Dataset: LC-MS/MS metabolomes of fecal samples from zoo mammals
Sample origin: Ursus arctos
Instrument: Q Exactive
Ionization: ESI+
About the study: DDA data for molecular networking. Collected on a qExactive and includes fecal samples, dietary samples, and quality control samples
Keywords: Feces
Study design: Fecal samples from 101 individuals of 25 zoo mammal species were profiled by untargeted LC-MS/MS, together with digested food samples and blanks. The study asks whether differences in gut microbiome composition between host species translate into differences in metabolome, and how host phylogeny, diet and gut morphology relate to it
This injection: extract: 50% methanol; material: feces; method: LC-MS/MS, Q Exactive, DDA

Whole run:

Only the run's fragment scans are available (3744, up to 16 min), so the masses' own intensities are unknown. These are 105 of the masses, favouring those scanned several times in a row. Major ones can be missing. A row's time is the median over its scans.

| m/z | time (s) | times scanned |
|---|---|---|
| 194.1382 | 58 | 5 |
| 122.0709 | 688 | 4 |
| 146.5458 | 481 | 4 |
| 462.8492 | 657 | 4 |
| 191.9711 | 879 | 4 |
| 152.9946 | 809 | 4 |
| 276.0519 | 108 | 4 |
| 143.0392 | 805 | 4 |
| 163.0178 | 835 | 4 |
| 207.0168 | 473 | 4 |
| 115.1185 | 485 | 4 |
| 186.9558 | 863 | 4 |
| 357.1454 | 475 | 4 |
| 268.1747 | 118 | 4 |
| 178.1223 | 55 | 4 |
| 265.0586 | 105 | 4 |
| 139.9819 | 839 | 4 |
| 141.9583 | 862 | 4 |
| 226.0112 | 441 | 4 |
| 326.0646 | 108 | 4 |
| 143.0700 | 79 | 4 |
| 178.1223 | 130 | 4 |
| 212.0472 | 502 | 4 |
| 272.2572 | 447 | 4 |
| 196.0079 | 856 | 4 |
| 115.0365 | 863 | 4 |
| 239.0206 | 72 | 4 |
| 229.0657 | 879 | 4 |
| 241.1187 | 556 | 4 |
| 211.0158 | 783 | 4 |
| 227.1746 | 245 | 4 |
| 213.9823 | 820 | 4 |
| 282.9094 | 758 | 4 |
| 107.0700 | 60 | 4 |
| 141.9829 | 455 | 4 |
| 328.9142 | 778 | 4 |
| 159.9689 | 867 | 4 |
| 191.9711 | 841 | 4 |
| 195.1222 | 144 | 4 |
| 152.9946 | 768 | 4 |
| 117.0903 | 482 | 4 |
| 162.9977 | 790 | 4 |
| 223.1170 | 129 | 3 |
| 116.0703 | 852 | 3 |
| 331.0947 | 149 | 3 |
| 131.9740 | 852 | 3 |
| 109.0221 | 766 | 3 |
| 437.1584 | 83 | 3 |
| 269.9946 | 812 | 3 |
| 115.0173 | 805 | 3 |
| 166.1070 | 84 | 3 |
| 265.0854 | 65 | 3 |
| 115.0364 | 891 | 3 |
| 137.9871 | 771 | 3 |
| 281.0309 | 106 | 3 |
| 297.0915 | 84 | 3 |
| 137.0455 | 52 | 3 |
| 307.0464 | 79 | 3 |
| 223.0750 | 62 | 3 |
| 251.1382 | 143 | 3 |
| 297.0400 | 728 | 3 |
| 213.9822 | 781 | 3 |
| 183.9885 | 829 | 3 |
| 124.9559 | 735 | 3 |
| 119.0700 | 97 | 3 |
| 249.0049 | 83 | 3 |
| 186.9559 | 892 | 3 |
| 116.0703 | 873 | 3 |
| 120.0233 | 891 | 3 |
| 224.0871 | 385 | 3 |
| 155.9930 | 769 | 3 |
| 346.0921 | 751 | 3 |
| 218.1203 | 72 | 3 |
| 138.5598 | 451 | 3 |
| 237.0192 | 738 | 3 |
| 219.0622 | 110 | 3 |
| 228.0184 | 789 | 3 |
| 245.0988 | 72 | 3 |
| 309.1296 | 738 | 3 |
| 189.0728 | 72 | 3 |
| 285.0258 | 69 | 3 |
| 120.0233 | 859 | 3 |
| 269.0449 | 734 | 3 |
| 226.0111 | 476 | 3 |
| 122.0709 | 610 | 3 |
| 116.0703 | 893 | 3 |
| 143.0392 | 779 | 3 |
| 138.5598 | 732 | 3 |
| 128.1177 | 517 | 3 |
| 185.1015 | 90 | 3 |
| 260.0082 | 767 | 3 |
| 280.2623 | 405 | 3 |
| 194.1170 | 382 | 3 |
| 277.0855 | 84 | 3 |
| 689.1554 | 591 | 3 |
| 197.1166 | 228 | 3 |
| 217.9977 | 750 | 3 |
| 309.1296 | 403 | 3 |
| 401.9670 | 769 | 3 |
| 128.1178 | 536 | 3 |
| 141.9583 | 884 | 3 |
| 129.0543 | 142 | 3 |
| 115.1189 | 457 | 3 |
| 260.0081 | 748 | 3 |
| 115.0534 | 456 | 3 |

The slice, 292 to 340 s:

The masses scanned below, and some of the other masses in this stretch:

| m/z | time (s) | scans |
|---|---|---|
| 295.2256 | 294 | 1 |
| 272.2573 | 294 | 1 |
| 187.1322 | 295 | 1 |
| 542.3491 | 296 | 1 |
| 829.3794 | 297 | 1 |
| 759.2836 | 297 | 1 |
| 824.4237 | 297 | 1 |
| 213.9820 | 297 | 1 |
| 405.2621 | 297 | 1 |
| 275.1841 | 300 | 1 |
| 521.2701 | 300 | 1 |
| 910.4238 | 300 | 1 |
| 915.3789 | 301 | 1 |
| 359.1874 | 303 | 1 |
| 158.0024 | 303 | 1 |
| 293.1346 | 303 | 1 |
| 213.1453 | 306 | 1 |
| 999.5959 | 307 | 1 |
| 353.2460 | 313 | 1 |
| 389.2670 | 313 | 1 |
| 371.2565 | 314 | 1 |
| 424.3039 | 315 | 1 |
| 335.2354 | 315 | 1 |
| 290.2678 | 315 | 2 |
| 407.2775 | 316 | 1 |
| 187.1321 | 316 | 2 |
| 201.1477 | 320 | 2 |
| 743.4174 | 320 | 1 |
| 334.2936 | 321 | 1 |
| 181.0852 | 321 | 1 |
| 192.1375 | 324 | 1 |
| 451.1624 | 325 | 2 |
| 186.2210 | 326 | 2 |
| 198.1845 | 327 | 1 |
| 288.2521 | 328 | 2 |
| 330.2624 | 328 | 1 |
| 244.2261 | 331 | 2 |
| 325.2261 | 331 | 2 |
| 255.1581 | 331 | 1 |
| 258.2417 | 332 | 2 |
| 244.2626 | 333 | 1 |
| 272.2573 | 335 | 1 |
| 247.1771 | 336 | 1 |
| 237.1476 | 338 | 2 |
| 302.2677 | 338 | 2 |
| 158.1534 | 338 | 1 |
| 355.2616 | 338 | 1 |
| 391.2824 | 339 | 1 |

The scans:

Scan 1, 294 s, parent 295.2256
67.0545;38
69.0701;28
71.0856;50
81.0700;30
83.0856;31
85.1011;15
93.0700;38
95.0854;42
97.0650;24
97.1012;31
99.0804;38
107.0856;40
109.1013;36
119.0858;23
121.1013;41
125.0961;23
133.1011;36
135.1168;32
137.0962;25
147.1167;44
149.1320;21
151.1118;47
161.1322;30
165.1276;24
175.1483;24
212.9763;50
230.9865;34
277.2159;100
Composition C18H31O3+; not identified further. Estimated probability 1.00.
Peak assignments: 277.2159 = C18H29O2+ loss of H2O; 175.1483 = C13H19+; 165.1276 = C11H17O+; 161.1322 = C12H17+; 151.1118 = C10H15O+; 149.1320 = C11H17+; 147.1167 = C11H15+; 137.0962 = C9H13O+; 135.1168 = C10H15+; 133.1011 = C10H13+; 125.0961 = C8H13O+; 121.1013 = C9H13+; 119.0858 = C9H11+; 109.1013 = C8H13+; 107.0856 = C8H11+; 99.0804 = C6H11O+; 97.1012 = C7H13+; 97.0650 = C6H9O+; 95.0854 = C7H11+; 93.0700 = C7H9+; 85.1011 = C6H13+; 83.0856 = C6H11+; 81.0700 = C6H9+; 71.0856 = C5H11+; 69.0701 = C5H9+; 67.0545 = C5H7+

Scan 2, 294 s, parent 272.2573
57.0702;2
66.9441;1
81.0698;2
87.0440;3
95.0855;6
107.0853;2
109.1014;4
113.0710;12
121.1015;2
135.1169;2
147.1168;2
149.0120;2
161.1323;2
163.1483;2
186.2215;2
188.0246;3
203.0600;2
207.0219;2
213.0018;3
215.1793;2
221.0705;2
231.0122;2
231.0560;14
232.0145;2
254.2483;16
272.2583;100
Composition C16H34NO2+; not identified further.

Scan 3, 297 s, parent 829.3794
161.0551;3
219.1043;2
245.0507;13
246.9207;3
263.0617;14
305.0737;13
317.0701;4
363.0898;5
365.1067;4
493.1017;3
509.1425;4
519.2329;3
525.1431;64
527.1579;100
Tentative composition C38H62NaO18+. Estimated probability 0.55.
Peak assignments: 527.1579 = C18H32NaO16+; 363.0898 = C12H20NaO11+; 317.0701 = C9H17O12+; 263.0617 = C6H15O11+; 245.0507 = C6H13O10+

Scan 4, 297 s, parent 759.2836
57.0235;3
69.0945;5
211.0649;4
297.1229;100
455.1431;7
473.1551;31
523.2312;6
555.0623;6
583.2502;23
Tentative composition C39H43N4O12+. Estimated probability 0.78. Class: Tetrapyrroles and derivatives.
Peak assignments: 473.1551 = C23H25N2O9+; 455.1431 = C23H23N2O8+; 297.1229 = C17H17N2O3+

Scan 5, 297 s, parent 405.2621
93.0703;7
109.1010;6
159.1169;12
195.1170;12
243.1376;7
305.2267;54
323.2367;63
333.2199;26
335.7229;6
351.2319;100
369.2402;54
Tentatively 3a-7,12-diketo-cholanic-acid, CC(CCC(=O)O)C1CCC2C3C(=O)CC4CC(O)CCC4(C)C3CC(=O)C12C or a related isomer (C24H36O5, [M+H]+). Estimated probability 0.70. Class: Steroids and steroid derivatives.
Peak assignments: 351.2319 = C24H31O2+ loss of 3 H2O; 333.2199 = C24H29O+; 323.2367 = C23H31O+; 305.2267 = C23H29+; 243.1376 = C16H19O2+; 195.1170 = C15H15+; 159.1169 = C12H15+; 109.1010 = C8H13+; 93.0703 = C7H9+
Structure candidates for C24H36O5 [M+H]+, most likely first: 3a-7,12-diketo-cholanic-acid, CC(CCC(=O)O)C1CCC2C3C(=O)CC4CC(O)CCC4(C)C3CC(=O)C12C 31%; 3alpha,11-Dihydroxy-12-oxo-5beta-chol-9(11)-en-24-oic Acid, CC(CCC(=O)O)C1CCC2C3CCC4CC(O)CCC4(C)C3=C(O)C(=O)C12C 7%; other 62%

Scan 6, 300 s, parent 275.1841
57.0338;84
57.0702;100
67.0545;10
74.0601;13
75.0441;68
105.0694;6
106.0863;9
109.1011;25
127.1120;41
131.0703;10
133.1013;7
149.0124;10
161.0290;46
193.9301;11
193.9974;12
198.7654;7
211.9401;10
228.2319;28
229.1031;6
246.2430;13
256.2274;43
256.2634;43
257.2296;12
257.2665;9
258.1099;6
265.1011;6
Fragments with one fitting formula: 133.1013 C10H13+, 131.0703 C6H11O3+, 127.1120 C8H15O+, 109.1011 C8H13+, 105.0694 C8H9+, 75.0441 C3H7O2+, 74.0601 C3H8NO+, 67.0545 C5H7+, 57.0702 C4H9+, 57.0338 C3H5O+.

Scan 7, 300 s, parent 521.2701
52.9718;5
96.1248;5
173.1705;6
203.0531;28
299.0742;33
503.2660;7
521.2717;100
Tentative composition C26H42NaO9+. Estimated probability 0.86.
Peak assignments: 521.2717 = C26H42NaO9+ (precursor); 299.0742 = C11H16NaO8+; 203.0531 = C6H12NaO6+

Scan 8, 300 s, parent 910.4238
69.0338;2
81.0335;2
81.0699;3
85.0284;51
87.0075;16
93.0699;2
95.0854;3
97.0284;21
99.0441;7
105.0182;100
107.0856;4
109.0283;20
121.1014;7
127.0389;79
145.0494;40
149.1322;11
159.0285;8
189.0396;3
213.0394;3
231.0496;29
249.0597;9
Tentative composition C41H68NO21+. Estimated probability 0.70.
Peak assignments: 249.0597 = C9H13O8+; 231.0496 = C9H11O7+; 159.0285 = C6H7O5+; 149.1322 = C11H17+; 145.0494 = C6H9O4+; 127.0389 = C6H7O3+; 121.1014 = C9H13+; 109.0283 = C6H5O2+; 107.0856 = C8H11+; 105.0182 = C3H5O4+; 99.0441 = C5H7O2+; 97.0284 = C5H5O2+; 87.0075 = C3H3O3+; 85.0284 = C4H5O2+

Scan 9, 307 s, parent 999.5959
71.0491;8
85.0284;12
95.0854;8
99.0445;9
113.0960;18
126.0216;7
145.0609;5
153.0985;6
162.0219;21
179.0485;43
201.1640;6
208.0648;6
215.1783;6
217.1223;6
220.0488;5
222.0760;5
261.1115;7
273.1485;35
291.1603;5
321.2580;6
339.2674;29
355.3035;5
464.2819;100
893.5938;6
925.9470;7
Tentative composition C52H91N2O12S2+. Estimated probability 0.89.
Peak assignments: 464.2819 = C26H42NO4S+; 355.3035 = C22H43OS+; 339.2674 = C24H35O+; 273.1485 = C17H21O3+; 261.1115 = C15H17O4+; 222.0760 = C11H12NO4+; 217.1223 = C14H17O2+; 201.1640 = C15H21+; 162.0219 = C5H8NO3S+; 145.0609 = C5H9N2O3+; 126.0216 = C2H8NO3S+; 113.0960 = C7H13O+; 99.0445 = C5H7O2+; 95.0854 = C7H11+; 85.0284 = C4H5O2+; 71.0491 = C4H7O+

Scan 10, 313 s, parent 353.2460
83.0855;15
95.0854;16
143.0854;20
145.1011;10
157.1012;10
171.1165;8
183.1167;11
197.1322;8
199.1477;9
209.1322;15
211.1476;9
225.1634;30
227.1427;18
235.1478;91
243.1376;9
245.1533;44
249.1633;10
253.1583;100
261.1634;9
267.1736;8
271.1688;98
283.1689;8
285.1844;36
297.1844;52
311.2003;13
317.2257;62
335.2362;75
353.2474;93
Composition C24H33O2+; not identified further. Estimated probability 0.99. Class: Steroids and steroid derivatives.
Peak assignments: 353.2474 = C24H33O2+ (precursor); 335.2362 = C24H31O+ loss of H2O; 317.2257 = C24H29+ loss of 2 H2O; 311.2003 = C21H27O2+ loss of C3H6; 297.1844 = C20H25O2+ loss of C4H8; 285.1844 = C19H25O2+ loss of C5H8; 283.1689 = C19H23O2+ loss of C5H10; 271.1688 = C18H23O2+ loss of C6H10; 267.1736 = C19H23O+ loss of C5H10O; 253.1583 = C18H21O+; 249.1633 = C19H21+; 245.1533 = C16H21O2+; 243.1376 = C16H19O2+; 235.1478 = C18H19+; 227.1427 = C16H19O+; 225.1634 = C17H21+; 211.1476 = C16H19+; 209.1322 = C16H17+; 199.1477 = C15H19+; 197.1322 = C15H17+; 183.1167 = C14H15+; 171.1165 = C13H15+; 157.1012 = C12H13+; 145.1011 = C11H13+; 143.0854 = C11H11+; 95.0854 = C7H11+; 83.0855 = C6H11+

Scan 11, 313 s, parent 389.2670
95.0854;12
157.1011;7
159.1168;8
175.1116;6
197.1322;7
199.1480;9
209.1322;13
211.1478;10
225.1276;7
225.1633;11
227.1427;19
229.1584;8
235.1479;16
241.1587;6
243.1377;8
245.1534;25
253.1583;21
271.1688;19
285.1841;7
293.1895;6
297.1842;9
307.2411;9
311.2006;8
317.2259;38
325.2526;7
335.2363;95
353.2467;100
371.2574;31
Composition C24H37O4+; not identified further. Estimated probability 1.00.
Peak assignments: 371.2574 = C24H35O3+ loss of H2O; 353.2467 = C24H33O2+ loss of 2 H2O; 335.2363 = C24H31O+ loss of 3 H2O; 325.2526 = C23H33O+ loss of CH2O2 + H2O; 317.2259 = C24H29+; 311.2006 = C21H27O2+; 307.2411 = C23H31+; 293.1895 = C21H25O+; 285.1841 = C19H25O2+; 271.1688 = C18H23O2+; 245.1534 = C16H21O2+; 243.1377 = C16H19O2+; 241.1587 = C17H21O+; 229.1584 = C16H21O+; 227.1427 = C16H19O+; 225.1633 = C17H21+; 211.1478 = C16H19+; 209.1322 = C16H17+; 199.1480 = C15H19+; 197.1322 = C15H17+; 175.1116 = C12H15O+; 159.1168 = C12H15+; 157.1011 = C12H13+; 95.0854 = C7H11+

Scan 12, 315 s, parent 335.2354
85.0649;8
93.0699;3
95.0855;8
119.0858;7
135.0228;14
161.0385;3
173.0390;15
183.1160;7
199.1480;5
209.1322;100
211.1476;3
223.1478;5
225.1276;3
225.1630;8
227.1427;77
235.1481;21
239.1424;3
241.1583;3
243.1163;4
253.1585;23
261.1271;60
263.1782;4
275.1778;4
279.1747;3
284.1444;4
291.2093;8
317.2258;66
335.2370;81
Tentative composition C24H31O+. May be an in-source fragment. Estimated probability 0.85.
Peak assignments: 335.2370 = C24H31O+ (precursor); 317.2258 = C24H29+ loss of H2O; 253.1585 = C18H21O+ loss of C6H10; 235.1481 = C18H19+; 227.1427 = C16H19O+; 225.1630 = C17H21+; 223.1478 = C17H19+; 209.1322 = C16H17+; 199.1480 = C15H19+; 183.1160 = C14H15+; 119.0858 = C9H11+; 95.0855 = C7H11+; 85.0649 = C5H9O+

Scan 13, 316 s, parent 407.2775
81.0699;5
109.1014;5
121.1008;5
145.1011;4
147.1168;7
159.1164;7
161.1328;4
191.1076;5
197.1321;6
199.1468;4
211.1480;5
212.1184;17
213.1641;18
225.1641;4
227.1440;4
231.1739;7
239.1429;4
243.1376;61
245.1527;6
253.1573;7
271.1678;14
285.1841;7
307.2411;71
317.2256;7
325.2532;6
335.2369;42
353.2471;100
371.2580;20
Formula C24H38O5, ion [M+H]+. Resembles 3-alpha-7-beta-12-keto (CC(CCC(=O)O)C1CCC2C3C(O)CC4CC(O)CCC4(C)C3CC(=O)C12C) but not peak for peak; possibly an isomer.
Peak assignments: 371.2580 = C24H35O3+ loss of 2 H2O; 353.2471 = C24H33O2+ loss of 3 H2O; 335.2369 = C24H31O+; 325.2532 = C23H33O+; 317.2256 = C24H29+; 307.2411 = C23H31+; 245.1527 = C16H21O2+; 231.1739 = C16H23O+; 213.1641 = C16H21+; 211.1480 = C16H19+; 197.1321 = C15H17+; 161.1328 = C12H17+; 159.1164 = C12H15+; 147.1168 = C11H15+; 145.1011 = C11H13+; 121.1008 = C9H13+; 109.1014 = C8H13+; 81.0699 = C6H9+

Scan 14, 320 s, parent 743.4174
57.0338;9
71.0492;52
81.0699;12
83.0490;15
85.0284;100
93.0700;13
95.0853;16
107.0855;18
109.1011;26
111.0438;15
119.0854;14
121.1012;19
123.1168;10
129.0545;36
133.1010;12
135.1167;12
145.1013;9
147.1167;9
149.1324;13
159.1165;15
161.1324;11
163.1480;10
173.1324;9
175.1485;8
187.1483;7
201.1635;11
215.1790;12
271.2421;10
C38H63O14+; most likely C38H62O14 as [M+H]+. No structure assigned. Estimated probability 0.81.
Peak assignments: 271.2421 = C20H31+; 215.1790 = C16H23+; 201.1635 = C15H21+; 187.1483 = C14H19+; 175.1485 = C13H19+; 173.1324 = C13H17+; 163.1480 = C12H19+; 161.1324 = C12H17+; 159.1165 = C12H15+; 149.1324 = C11H17+; 147.1167 = C11H15+; 145.1013 = C11H13+; 135.1167 = C10H15+; 133.1010 = C10H13+; 129.0545 = C6H9O3+; 123.1168 = C9H15+; 121.1012 = C9H13+; 119.0854 = C9H11+; 111.0438 = C6H7O2+; 109.1011 = C8H13+; 107.0855 = C8H11+; 95.0853 = C7H11+; 93.0700 = C7H9+; 85.0284 = C4H5O2+; 83.0490 = C5H7O+; 81.0699 = C6H9+; 71.0492 = C4H7O+; 57.0338 = C3H5O+

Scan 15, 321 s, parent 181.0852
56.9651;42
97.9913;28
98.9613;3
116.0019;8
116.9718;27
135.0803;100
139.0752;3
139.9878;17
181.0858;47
C10H13O3+; most likely C10H12O3 as [M+H]+. No structure assigned.

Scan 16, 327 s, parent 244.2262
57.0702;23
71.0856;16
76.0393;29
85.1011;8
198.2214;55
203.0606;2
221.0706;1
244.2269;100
[M+H]+ of C14H29NO2; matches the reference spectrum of CCCCCCCCCCCCNCC(=O)O. The spectrum does not place double bonds or branches.
Peak assignments: 244.2269 = C14H30NO2+ (precursor); 198.2214 = C13H28N+ loss of CH2O2; 85.1011 = C6H13+; 76.0393 = C2H6NO2+; 71.0856 = C5H11+; 57.0702 = C4H9+

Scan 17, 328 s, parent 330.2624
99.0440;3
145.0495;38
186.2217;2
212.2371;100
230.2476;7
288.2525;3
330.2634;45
C18H36NO4+; most likely C18H35NO4 as [M+H]+. No structure assigned. Estimated probability 0.97.
Peak assignments: 330.2634 = C18H36NO4+ (precursor); 230.2476 = C14H32NO+; 212.2371 = C14H30N+; 145.0495 = C6H9O4+

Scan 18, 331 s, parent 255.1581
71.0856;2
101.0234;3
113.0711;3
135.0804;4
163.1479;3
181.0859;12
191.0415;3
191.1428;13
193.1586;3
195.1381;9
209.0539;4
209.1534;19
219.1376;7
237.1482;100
C14H23O4+; most likely C14H22O4 as [M+H]+. No structure assigned. Estimated probability 0.95.
Peak assignments: 237.1482 = C14H21O3+ loss of H2O; 219.1376 = C14H19O2+ loss of 2 H2O; 209.1534 = C13H21O2+ loss of CH2O2; 195.1381 = C12H19O2+ loss of C2H4O2; 191.1428 = C13H19O+ loss of CH2O2 + H2O; 181.0859 = C10H13O3+ loss of C4H10O; 135.0804 = C9H11O+

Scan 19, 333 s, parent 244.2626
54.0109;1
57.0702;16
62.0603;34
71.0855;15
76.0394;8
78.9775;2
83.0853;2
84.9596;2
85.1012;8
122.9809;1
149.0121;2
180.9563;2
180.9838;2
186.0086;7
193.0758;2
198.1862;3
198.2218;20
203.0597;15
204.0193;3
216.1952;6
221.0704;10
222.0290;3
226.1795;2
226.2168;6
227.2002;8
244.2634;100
C15H34NO+; most likely C15H33NO as [M+H]+. No structure assigned. Estimated probability 0.99.
Peak assignments: 244.2634 = C15H34NO+ (precursor); 198.2218 = C13H28N+ loss of C2H6O; 85.1012 = C6H13+; 83.0853 = C6H11+; 71.0855 = C5H11+; 62.0603 = C2H8NO+; 57.0702 = C4H9+
Structure candidates for C15H33NO [M+H]+, most likely first: 2-(tridecan-2-ylamino)ethanol, CCCCCCCCCCCC(C)NCCO 49%; 2-tridecoxyethanamine, CCCCCCCCCCCCCOCCN 4%; 1-(tridecan-2-ylamino)ethanol, CCCCCCCCCCCC(C)NC(C)O 3%; other 44%

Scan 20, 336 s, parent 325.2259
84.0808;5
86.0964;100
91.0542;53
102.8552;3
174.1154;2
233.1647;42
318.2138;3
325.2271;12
Composition C21H29N2O+; not identified further. Estimated probability 1.00. Class: Carboxylic acids and derivatives.
Peak assignments: 325.2271 = C21H29N2O+ (precursor); 233.1647 = C14H21N2O+ loss of C7H8; 91.0542 = C7H7+; 86.0964 = C5H12N+; 84.0808 = C5H10N+

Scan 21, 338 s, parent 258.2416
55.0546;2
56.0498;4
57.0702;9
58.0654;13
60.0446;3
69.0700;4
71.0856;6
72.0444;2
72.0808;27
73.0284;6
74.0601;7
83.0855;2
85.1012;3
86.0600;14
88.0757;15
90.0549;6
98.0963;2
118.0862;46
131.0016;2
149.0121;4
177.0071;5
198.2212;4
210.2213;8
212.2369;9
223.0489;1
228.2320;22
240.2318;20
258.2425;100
Composition C15H32NO2+; not identified further. Estimated probability 0.98.
Peak assignments: 258.2425 = C15H32NO2+ (precursor); 240.2318 = C15H30NO+ loss of H2O; 228.2320 = C14H30NO+ loss of CH2O; 212.2369 = C14H30N+ loss of CH2O2; 210.2213 = C14H28N+ loss of CH4O2; 198.2212 = C13H28N+ loss of C2H4O2; 118.0862 = C5H12NO2+; 90.0549 = C3H8NO2+; 88.0757 = C4H10NO+; 86.0600 = C4H8NO+; 85.1012 = C6H13+; 74.0601 = C3H8NO+; 73.0284 = C3H5O2+; 72.0808 = C4H10N+; 71.0856 = C5H11+; 69.0700 = C5H9+; 60.0446 = C2H6NO+; 58.0654 = C3H8N+; 57.0702 = C4H9+; 56.0498 = C3H6N+; 55.0546 = C4H7+

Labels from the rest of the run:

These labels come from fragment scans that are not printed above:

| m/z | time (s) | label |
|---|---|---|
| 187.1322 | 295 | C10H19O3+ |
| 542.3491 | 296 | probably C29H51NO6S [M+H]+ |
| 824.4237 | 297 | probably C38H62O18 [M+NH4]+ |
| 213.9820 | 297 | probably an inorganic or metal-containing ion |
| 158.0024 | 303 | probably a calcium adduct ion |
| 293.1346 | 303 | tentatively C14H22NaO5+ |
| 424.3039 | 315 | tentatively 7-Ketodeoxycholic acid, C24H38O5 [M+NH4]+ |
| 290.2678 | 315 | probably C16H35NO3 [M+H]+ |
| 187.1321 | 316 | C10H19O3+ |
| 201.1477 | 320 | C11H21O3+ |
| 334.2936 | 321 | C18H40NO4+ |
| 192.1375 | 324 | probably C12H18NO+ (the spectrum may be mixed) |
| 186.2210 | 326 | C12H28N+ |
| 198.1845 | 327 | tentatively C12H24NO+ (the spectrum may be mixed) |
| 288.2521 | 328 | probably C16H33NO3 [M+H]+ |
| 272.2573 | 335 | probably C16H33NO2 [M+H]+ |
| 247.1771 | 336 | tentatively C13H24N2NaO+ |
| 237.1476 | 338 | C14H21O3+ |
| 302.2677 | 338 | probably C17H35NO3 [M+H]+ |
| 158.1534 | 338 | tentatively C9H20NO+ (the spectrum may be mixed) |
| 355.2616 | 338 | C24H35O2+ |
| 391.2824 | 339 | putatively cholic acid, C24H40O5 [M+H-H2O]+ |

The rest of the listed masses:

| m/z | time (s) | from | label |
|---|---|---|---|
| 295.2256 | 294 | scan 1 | C18H31O3+ |
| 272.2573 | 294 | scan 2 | probably C16H34NO2+ |
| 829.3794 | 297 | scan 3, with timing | probably [M+Na]+ of the molecule that gives 824.4237 (C38H62O18) |
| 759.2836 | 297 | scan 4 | tentatively C39H43N4O12+ |
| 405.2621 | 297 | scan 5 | tentatively 3a-7,12-diketo-cholanic-acid or an isomer, C24H36O5 [M+H]+ |
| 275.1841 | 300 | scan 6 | unassigned |
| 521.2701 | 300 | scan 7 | tentatively C26H42NaO9+ |
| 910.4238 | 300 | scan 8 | tentatively C41H68NO21+ |
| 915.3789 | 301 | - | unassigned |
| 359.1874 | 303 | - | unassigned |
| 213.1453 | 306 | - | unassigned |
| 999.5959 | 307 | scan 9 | tentatively C52H91N2O12S2+ |
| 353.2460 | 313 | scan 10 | C24H33O2+ |
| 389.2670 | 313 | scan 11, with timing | probably [M+H-H2O]+ of the molecule that gives 407.2775 (tentatively 3-alpha-7-beta-12-keto or an isomer) |
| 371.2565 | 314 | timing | probably [M+H-2H2O]+ of the molecule that gives 407.2775 (tentatively 3-alpha-7-beta-12-keto or an isomer) |
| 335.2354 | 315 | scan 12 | tentatively C24H31O+ |
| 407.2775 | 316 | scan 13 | tentatively 3-alpha-7-beta-12-keto or an isomer, C24H38O5 [M+H]+ |
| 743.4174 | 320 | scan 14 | probably C38H62O14 [M+H]+ |
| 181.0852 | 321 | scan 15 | probably C10H12O3 [M+H]+ |
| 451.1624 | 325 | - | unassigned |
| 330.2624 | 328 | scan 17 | probably C18H35NO4 [M+H]+ |
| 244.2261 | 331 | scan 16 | putatively CCCCCCCCCCCCNCC(=O)O or an isomer, C14H29NO2 [M+H]+, usually a lab contaminant |
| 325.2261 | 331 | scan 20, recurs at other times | C21H29N2O+ (perhaps background, or a peak's tail) |
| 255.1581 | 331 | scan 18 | probably C14H22O4 [M+H]+ |
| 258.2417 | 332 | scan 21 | C15H32NO2+ |
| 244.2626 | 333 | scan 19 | probably C15H33NO [M+H]+ |

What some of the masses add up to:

- At 297 s, 2 masses probably come from one molecule, C38H62O18: 824.4237 [M+NH4]+ and 829.3794 [M+Na]+.
- At 316 s, 3 masses probably come from one molecule, tentatively 3-alpha-7-beta-12-keto or an isomer (C24H38O5): 407.2775 [M+H]+, 389.2670 [M+H-H2O]+ and 371.2565 [M+H-2H2O]+.